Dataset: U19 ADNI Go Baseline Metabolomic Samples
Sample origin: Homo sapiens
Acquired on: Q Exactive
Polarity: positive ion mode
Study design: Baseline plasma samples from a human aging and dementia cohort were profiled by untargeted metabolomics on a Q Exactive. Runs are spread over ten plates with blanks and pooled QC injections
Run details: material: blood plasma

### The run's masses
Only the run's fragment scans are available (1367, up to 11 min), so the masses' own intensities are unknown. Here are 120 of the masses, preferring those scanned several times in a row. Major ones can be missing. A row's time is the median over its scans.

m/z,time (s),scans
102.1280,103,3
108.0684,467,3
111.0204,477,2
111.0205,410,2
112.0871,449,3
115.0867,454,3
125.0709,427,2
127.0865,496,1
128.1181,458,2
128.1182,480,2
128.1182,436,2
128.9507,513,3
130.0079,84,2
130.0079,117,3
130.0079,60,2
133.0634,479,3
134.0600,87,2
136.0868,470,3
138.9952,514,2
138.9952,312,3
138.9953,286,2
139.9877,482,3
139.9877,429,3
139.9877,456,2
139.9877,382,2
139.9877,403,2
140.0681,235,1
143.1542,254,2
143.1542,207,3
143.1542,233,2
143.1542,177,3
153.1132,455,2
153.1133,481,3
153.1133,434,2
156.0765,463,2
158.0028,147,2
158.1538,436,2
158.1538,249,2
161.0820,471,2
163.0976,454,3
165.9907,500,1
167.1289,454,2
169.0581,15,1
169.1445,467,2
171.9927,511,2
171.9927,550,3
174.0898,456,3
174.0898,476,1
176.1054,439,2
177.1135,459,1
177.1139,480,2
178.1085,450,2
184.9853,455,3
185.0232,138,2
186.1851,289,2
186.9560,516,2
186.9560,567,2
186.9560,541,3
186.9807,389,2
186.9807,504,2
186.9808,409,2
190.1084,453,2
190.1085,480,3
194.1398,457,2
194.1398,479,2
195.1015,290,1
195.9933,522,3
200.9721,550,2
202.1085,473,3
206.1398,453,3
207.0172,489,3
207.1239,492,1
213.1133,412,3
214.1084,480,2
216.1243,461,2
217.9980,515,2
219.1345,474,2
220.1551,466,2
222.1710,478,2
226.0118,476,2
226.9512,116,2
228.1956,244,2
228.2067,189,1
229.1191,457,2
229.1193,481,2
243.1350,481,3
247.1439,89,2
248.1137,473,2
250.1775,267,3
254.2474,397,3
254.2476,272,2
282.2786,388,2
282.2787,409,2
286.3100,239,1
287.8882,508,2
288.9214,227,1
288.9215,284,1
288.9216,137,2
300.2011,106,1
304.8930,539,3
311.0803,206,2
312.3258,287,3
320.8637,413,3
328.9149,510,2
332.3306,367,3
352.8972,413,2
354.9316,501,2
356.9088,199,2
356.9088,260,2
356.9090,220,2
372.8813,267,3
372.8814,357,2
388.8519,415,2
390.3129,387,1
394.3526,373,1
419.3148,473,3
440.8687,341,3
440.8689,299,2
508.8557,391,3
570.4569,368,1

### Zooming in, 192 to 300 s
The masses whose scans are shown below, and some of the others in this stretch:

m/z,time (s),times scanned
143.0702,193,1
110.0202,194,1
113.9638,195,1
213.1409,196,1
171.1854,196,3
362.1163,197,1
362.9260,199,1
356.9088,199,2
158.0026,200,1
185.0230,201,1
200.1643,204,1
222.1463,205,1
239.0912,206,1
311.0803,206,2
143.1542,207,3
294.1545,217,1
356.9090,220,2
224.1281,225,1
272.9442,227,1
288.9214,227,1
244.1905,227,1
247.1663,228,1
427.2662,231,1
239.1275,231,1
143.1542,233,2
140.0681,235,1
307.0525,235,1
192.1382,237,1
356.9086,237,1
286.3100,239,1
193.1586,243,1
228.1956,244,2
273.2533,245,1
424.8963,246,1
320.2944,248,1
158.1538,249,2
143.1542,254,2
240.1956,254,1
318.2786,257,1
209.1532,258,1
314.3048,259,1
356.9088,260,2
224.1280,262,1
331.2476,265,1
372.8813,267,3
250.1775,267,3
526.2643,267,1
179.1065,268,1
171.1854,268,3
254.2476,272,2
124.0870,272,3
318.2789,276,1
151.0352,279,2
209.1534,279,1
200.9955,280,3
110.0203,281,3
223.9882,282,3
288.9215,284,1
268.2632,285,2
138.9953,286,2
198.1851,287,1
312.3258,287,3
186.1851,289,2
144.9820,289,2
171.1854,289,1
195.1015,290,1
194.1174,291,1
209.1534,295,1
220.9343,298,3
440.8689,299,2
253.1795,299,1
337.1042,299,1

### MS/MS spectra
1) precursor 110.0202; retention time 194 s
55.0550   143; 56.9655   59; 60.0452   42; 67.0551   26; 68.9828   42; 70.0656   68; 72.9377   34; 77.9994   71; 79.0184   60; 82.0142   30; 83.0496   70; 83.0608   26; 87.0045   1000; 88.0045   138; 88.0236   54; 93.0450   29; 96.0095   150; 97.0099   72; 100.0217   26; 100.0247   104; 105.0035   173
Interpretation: Reads as inorganic or metal-containing ion.

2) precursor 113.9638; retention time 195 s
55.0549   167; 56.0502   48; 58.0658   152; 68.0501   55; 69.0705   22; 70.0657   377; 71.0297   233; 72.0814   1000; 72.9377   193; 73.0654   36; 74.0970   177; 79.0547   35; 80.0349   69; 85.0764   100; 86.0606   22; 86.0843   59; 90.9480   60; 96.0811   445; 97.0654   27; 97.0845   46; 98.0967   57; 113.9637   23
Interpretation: Formula: undetermined. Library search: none.

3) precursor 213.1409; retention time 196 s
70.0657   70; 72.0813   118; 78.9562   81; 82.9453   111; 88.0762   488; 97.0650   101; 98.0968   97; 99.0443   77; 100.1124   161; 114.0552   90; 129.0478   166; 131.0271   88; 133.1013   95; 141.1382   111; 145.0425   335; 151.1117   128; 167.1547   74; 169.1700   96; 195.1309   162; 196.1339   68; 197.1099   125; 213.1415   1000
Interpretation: Precursor loses H2O to 195.1309. By mass alone: 167.1547 C10H19N2+, 141.1382 C8H17N2+, 100.1124 C6H14N+, 98.0968 C6H12N+. Formula: undetermined. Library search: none.

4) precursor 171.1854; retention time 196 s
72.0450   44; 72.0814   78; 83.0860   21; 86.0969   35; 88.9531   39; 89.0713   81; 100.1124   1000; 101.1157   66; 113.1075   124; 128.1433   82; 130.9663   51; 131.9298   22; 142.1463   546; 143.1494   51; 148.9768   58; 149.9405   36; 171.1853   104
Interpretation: C10H23N2+; most likely C10H22N2 as [M+H]+. No structure assigned.
Structure candidates for C10H22N2 [M+H]+, most likely first: N,N,N',N'-tetraethylethene-1,2-diamine, CCN(C=CN(CC)CC)CC: 0.17; none of these: 0.83
Peak assignments: 72.0814 = C4H10N+ (C6H13N lost); 100.1124 = C6H14N+ (C4H9N lost); 113.1075 = C6H13N2+ (C4H10 lost); 128.1433 = C8H18N+ (C2H5N lost); 171.1853 = precursor

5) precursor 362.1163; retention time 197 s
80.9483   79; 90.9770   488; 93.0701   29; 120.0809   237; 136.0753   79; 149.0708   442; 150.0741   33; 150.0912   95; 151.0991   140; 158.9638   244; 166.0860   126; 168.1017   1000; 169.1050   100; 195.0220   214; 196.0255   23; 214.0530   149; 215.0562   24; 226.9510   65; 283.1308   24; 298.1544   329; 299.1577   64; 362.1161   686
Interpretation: [M+H]+ of C17H19N3O4S, probably Omeprazole sulfone, COc1ccc2nc(S(=O)(=O)Cc3ncc(C)c(OC)c3C)[nH]c2c1. Likely class: Benzimidazoles.
Structure candidates for C17H19N3O4S [M+H]+, most likely first: Omeprazole sulfone, COc1ccc2nc(S(=O)(=O)Cc3ncc(C)c(OC)c3C)[nH]c2c1: 0.84; COc1ccc2[nH]c(S(=O)Cc3ncc(C)c(OC)c3C)nc2c1O: 0.04; none of these: 0.12
Peak assignments: 120.0809 = C8H10N+; 136.0753 = C8H10NO+ from *c1ncc(C)c(OC)c1C; 149.0708 = C8H9N2O+ from *c1nc2ccc(OC)cc2[nH]1; 150.0912 = C9H12NO+ from *Cc1ncc(C)c(OC)c1C; 151.0991 = C9H13NO+•; 166.0860 = C9H12NO2+; 168.1017 = C9H14NO2+; 214.0530 = C9H12NO3S+ from *S(=O)(=O)Cc1ncc(C)c(OC)c1C; 298.1544 = C17H20N3O2+ (O2S lost); 362.1161 = precursor

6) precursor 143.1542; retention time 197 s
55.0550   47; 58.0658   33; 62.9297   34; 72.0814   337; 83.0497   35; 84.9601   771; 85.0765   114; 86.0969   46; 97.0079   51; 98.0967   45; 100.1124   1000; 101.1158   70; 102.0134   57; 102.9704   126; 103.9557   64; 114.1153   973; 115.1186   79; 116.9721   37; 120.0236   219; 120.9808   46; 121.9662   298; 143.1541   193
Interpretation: C8H19N2+; most likely C8H18N2 as [M+H]+. No structure assigned.
Peak assignments: 55.0550 = C4H7+ (C4H12N2 lost); 72.0814 = C4H10N+ (C4H9N lost); 85.0765 = C4H9N2+ (C4H10 lost); 86.0969 = C5H12N+ (C3H7N lost); 98.0967 = C6H12N+ (C2H7N lost); 100.1124 = C6H14N+ (C2H5N lost); 143.1541 = precursor

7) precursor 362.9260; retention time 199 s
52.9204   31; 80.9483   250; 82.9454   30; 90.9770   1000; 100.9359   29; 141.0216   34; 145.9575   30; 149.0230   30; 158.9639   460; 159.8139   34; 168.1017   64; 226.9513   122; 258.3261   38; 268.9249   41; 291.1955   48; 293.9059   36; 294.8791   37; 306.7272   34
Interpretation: Reads as salt cluster ion.

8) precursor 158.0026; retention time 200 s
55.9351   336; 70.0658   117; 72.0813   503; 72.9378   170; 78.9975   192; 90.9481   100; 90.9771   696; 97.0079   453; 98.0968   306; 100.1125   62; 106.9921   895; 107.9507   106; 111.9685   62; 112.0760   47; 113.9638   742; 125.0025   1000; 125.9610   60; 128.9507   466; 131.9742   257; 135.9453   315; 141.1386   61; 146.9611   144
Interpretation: Formula: undetermined. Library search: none.

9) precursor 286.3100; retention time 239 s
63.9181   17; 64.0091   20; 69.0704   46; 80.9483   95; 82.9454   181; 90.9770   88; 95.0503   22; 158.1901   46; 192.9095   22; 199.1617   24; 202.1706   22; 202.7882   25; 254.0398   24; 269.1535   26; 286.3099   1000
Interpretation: By mass alone: 158.1901 C10H24N+, 69.0704 C5H9+. Formula: undetermined. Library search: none.

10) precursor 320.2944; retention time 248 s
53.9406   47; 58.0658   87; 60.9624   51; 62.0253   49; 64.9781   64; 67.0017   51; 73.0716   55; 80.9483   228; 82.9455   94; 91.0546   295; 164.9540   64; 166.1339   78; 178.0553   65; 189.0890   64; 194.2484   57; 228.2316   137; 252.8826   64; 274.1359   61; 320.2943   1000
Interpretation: Ion formula C21H38NO+; adduct and structure open.

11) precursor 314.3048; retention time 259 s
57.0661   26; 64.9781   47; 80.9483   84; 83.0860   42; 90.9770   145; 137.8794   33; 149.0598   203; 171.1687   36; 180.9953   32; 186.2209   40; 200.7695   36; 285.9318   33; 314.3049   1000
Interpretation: Ion formula C19H40NO2+; adduct and structure open.

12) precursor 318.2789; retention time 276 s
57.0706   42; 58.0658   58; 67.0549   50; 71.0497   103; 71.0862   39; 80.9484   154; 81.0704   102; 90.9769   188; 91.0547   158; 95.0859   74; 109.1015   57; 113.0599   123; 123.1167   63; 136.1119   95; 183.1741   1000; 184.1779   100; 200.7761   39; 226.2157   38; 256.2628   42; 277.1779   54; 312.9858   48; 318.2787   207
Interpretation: C21H36NO+; most likely C21H36NO as [M]+. No structure assigned.
Structure candidates for C21H36NO [M]+, most likely first: CCCCCCCCC(=O)CCC[N+](C)(C)Cc1ccccc1 (in silico): 0.22; none of these: 0.78
Peak assignments: 57.0706 = C4H9+; 58.0658 = C3H8N+; 67.0549 = C5H7+; 71.0497 = C4H7O+; 81.0704 = C6H9+; 91.0547 = C7H7+; 95.0859 = C7H11+; 109.1015 = C8H13+; 123.1167 = C9H15+; 136.1119 = C9H14N+; 183.1741 = C12H23O+; 318.2787 = precursor

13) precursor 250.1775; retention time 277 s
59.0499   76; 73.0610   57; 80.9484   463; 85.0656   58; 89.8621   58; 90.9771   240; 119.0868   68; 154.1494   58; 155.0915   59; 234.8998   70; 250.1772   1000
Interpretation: Ion formula C13H25NNaO2+; adduct and structure open. Another ion of the same compound would help confirm this.

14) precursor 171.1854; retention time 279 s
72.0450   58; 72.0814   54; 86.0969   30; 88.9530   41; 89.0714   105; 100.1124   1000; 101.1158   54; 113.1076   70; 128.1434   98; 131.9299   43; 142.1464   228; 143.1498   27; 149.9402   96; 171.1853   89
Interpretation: C10H23N2+; most likely C10H22N2 as [M+H]+. No structure assigned.
Structure candidates for C10H22N2 [M+H]+, most likely first: N,N,N',N'-tetraethylethene-1,2-diamine, CCN(C=CN(CC)CC)CC: 0.17; none of these: 0.83
Peak assignments: 72.0814 = C4H10N+ (C6H13N lost); 100.1124 = C6H14N+ (C4H9N lost); 113.1076 = C6H13N2+ (C4H10 lost); 128.1434 = C8H18N+ (C2H5N lost); 171.1853 = precursor

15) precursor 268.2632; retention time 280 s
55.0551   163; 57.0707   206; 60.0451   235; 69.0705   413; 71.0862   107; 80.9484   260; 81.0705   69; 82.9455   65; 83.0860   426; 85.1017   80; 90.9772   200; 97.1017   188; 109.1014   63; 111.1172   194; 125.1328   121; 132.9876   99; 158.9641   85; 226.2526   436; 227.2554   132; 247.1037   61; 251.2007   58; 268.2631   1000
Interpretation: C17H34NO+; most likely C17H33NO as [M+H]+. No structure assigned.
Peak assignments: 55.0551 = C4H7+; 57.0707 = C4H9+; 60.0451 = C2H6NO+; 69.0705 = C5H9+; 71.0862 = C5H11+; 81.0705 = C6H9+; 83.0860 = C6H11+; 85.1017 = C6H13+; 97.1017 = C7H13+; 109.1014 = C8H13+; 111.1172 = C8H15+; 125.1328 = C9H17+; 226.2526 = C15H32N+ (C2H2O lost); 268.2631 = precursor

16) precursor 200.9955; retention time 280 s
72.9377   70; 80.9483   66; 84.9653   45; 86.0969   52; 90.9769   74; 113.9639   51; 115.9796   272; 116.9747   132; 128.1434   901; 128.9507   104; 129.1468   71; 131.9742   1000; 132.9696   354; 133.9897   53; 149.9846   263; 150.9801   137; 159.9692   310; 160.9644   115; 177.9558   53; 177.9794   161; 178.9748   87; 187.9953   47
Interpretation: Reads as inorganic or metal-containing ion.

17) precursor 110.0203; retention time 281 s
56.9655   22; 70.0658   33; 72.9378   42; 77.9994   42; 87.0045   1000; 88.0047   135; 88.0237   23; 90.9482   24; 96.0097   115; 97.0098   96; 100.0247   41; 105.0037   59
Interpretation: Reads as inorganic or metal-containing ion.

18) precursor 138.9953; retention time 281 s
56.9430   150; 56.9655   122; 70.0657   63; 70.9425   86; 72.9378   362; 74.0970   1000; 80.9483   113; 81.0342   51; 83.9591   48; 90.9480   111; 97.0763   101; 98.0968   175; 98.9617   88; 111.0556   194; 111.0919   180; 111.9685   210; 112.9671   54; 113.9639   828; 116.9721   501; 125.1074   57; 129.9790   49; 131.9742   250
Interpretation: Reads as inorganic or metal-containing ion.

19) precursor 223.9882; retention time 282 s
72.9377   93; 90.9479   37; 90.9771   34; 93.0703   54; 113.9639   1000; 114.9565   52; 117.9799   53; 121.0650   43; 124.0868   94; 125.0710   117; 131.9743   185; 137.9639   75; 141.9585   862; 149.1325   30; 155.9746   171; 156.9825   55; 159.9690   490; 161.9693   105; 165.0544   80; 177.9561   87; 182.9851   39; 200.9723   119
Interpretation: Reads as inorganic or metal-containing ion.

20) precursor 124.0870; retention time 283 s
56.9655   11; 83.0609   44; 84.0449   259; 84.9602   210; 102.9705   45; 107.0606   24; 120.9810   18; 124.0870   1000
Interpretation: Ion formula probably C6H10N3+. The call may need more than this one scan.

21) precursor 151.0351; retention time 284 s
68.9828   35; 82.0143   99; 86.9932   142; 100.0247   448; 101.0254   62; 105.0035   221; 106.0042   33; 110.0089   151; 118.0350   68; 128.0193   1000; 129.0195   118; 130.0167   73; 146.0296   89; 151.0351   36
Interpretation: Likely magnesium adduct ion: MgC5H7N2O2+.

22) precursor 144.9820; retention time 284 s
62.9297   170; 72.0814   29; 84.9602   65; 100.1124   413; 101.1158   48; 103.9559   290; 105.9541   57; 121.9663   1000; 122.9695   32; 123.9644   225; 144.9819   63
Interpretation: Reads as inorganic or metal-containing ion.

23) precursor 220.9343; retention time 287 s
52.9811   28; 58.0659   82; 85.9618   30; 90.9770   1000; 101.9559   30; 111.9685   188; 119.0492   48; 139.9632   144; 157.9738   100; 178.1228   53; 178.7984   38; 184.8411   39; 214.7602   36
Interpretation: Reads as inorganic or metal-containing ion.

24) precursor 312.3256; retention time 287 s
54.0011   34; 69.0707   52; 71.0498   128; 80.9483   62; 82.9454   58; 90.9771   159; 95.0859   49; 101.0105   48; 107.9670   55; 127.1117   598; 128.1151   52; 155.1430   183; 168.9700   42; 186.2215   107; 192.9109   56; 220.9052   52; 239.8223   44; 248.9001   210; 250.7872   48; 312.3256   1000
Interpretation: Ion formula probably C20H42NO+.
Structure candidates for C20H41NO [M+H]+, most likely first: 20-aminoicosan-4-one, CCCC(=O)CCCCCCCCCCCCCCCCN: 0.24; 3-(dodecylamino)-3,4,4-trimethylpentan-2-one, CCCCCCCCCCCCNC(C)(C(C)=O)C(C)(C)C: 0.04; none of these: 0.72
Peak assignments: 69.0707 = C5H9+; 71.0498 = C4H7O+; 95.0859 = C7H11+; 127.1117 = C8H15O+; 155.1430 = C10H19O+; 186.2215 = C12H28N+; 312.3256 = precursor

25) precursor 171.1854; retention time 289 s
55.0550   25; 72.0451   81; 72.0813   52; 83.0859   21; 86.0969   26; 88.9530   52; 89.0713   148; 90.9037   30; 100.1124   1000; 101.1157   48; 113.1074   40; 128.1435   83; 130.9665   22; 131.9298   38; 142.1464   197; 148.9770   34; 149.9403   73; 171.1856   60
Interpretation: C10H23N2+; most likely C10H22N2 as [M+H]+. No structure assigned.
Structure candidates for C10H22N2 [M+H]+, most likely first: N,N,N',N'-tetraethylethene-1,2-diamine, CCN(C=CN(CC)CC)CC: 0.17; none of these: 0.83
Peak assignments: 72.0813 = C4H10N+ (C6H13N lost); 100.1124 = C6H14N+ (C4H9N lost); 113.1074 = C6H13N2+ (C4H10 lost); 128.1435 = C8H18N+ (C2H5N lost); 171.1856 = precursor

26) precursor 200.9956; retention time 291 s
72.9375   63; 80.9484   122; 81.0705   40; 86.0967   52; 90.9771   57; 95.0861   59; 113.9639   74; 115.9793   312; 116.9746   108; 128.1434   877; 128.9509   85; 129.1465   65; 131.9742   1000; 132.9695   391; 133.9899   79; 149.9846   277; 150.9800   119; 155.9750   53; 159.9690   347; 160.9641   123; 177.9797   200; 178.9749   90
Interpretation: Reads as inorganic or metal-containing ion.

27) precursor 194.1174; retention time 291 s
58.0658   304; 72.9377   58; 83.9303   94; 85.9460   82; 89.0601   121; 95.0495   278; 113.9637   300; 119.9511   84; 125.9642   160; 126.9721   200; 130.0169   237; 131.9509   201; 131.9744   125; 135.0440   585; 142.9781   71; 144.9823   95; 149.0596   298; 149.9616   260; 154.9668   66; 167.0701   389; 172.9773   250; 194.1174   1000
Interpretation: C11H16NO2+; most likely C11H15NO2 as [M+H]+. No structure assigned.

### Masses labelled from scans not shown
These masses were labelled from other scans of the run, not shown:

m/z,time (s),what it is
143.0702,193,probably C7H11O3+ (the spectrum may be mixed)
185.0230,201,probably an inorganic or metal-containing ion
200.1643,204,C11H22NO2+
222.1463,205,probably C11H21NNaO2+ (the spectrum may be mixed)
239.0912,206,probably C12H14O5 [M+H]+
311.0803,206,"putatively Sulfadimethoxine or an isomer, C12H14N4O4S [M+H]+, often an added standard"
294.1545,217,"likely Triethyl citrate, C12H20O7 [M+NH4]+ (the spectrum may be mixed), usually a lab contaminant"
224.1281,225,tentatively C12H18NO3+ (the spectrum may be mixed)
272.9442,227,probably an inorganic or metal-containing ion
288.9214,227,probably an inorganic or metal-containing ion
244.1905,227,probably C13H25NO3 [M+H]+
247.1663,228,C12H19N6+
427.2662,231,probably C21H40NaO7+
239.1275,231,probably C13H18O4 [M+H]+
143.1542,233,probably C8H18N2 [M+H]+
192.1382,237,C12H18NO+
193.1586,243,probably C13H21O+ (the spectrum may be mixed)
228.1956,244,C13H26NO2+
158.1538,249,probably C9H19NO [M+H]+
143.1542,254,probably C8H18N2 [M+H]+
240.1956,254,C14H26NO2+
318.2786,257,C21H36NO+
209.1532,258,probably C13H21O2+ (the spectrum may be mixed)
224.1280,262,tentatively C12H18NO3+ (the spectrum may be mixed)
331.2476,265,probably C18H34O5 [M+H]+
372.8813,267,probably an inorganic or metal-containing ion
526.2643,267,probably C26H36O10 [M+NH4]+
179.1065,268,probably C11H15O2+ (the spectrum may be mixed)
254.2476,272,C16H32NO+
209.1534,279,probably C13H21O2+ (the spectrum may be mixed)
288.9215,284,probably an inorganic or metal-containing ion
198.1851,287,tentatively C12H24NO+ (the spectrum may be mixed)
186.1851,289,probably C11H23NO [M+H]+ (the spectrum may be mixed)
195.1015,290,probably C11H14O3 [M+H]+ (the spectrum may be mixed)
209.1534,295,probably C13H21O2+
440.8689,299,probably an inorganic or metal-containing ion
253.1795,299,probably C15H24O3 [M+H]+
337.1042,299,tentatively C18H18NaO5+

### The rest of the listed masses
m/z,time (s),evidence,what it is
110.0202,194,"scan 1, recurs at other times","probably an inorganic or metal-containing ion (perhaps background, or a peak's tail)"
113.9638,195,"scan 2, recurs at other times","not assigned (perhaps background, or a peak's tail)"
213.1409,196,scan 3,not assigned
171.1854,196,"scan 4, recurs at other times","probably C10H22N2 [M+H]+ (perhaps background, or a peak's tail)"
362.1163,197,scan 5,"likely Omeprazole sulfone, C17H19N3O4S [M+H]+"
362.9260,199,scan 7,probably a salt cluster ion
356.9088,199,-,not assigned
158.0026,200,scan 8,not assigned
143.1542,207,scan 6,probably C8H18N2 [M+H]+
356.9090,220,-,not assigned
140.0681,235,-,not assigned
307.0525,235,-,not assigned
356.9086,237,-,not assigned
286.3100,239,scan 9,not assigned
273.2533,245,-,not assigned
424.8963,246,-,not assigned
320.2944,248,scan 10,probably C21H38NO+
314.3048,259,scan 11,probably C19H40NO2+
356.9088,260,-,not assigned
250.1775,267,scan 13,probably C13H25NNaO2+
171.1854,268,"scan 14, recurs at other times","probably C10H22N2 [M+H]+ (perhaps background, or a peak's tail)"
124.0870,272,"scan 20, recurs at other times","tentatively C6H10N3+ (perhaps background, or a peak's tail)"
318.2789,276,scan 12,probably C21H36NO [M]+
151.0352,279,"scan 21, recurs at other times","probably a magnesium adduct ion (perhaps background, or a peak's tail)"
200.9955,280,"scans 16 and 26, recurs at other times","probably an inorganic or metal-containing ion (perhaps background, or a peak's tail)"
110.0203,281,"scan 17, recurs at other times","probably an inorganic or metal-containing ion (perhaps background, or a peak's tail)"
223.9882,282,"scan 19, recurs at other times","probably an inorganic or metal-containing ion (perhaps background, or a peak's tail)"
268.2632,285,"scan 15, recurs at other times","probably C17H33NO [M+H]+ (perhaps background, or a peak's tail)"
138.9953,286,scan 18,probably an inorganic or metal-containing ion
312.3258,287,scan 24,tentatively C20H42NO+
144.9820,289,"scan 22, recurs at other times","probably an inorganic or metal-containing ion (perhaps background, or a peak's tail)"
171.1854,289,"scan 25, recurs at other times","probably C10H22N2 [M+H]+ (perhaps background, or a peak's tail)"
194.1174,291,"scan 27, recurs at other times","probably C11H15NO2 [M+H]+ (perhaps background, or a peak's tail)"
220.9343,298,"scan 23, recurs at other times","probably an inorganic or metal-containing ion (perhaps background, or a peak's tail)"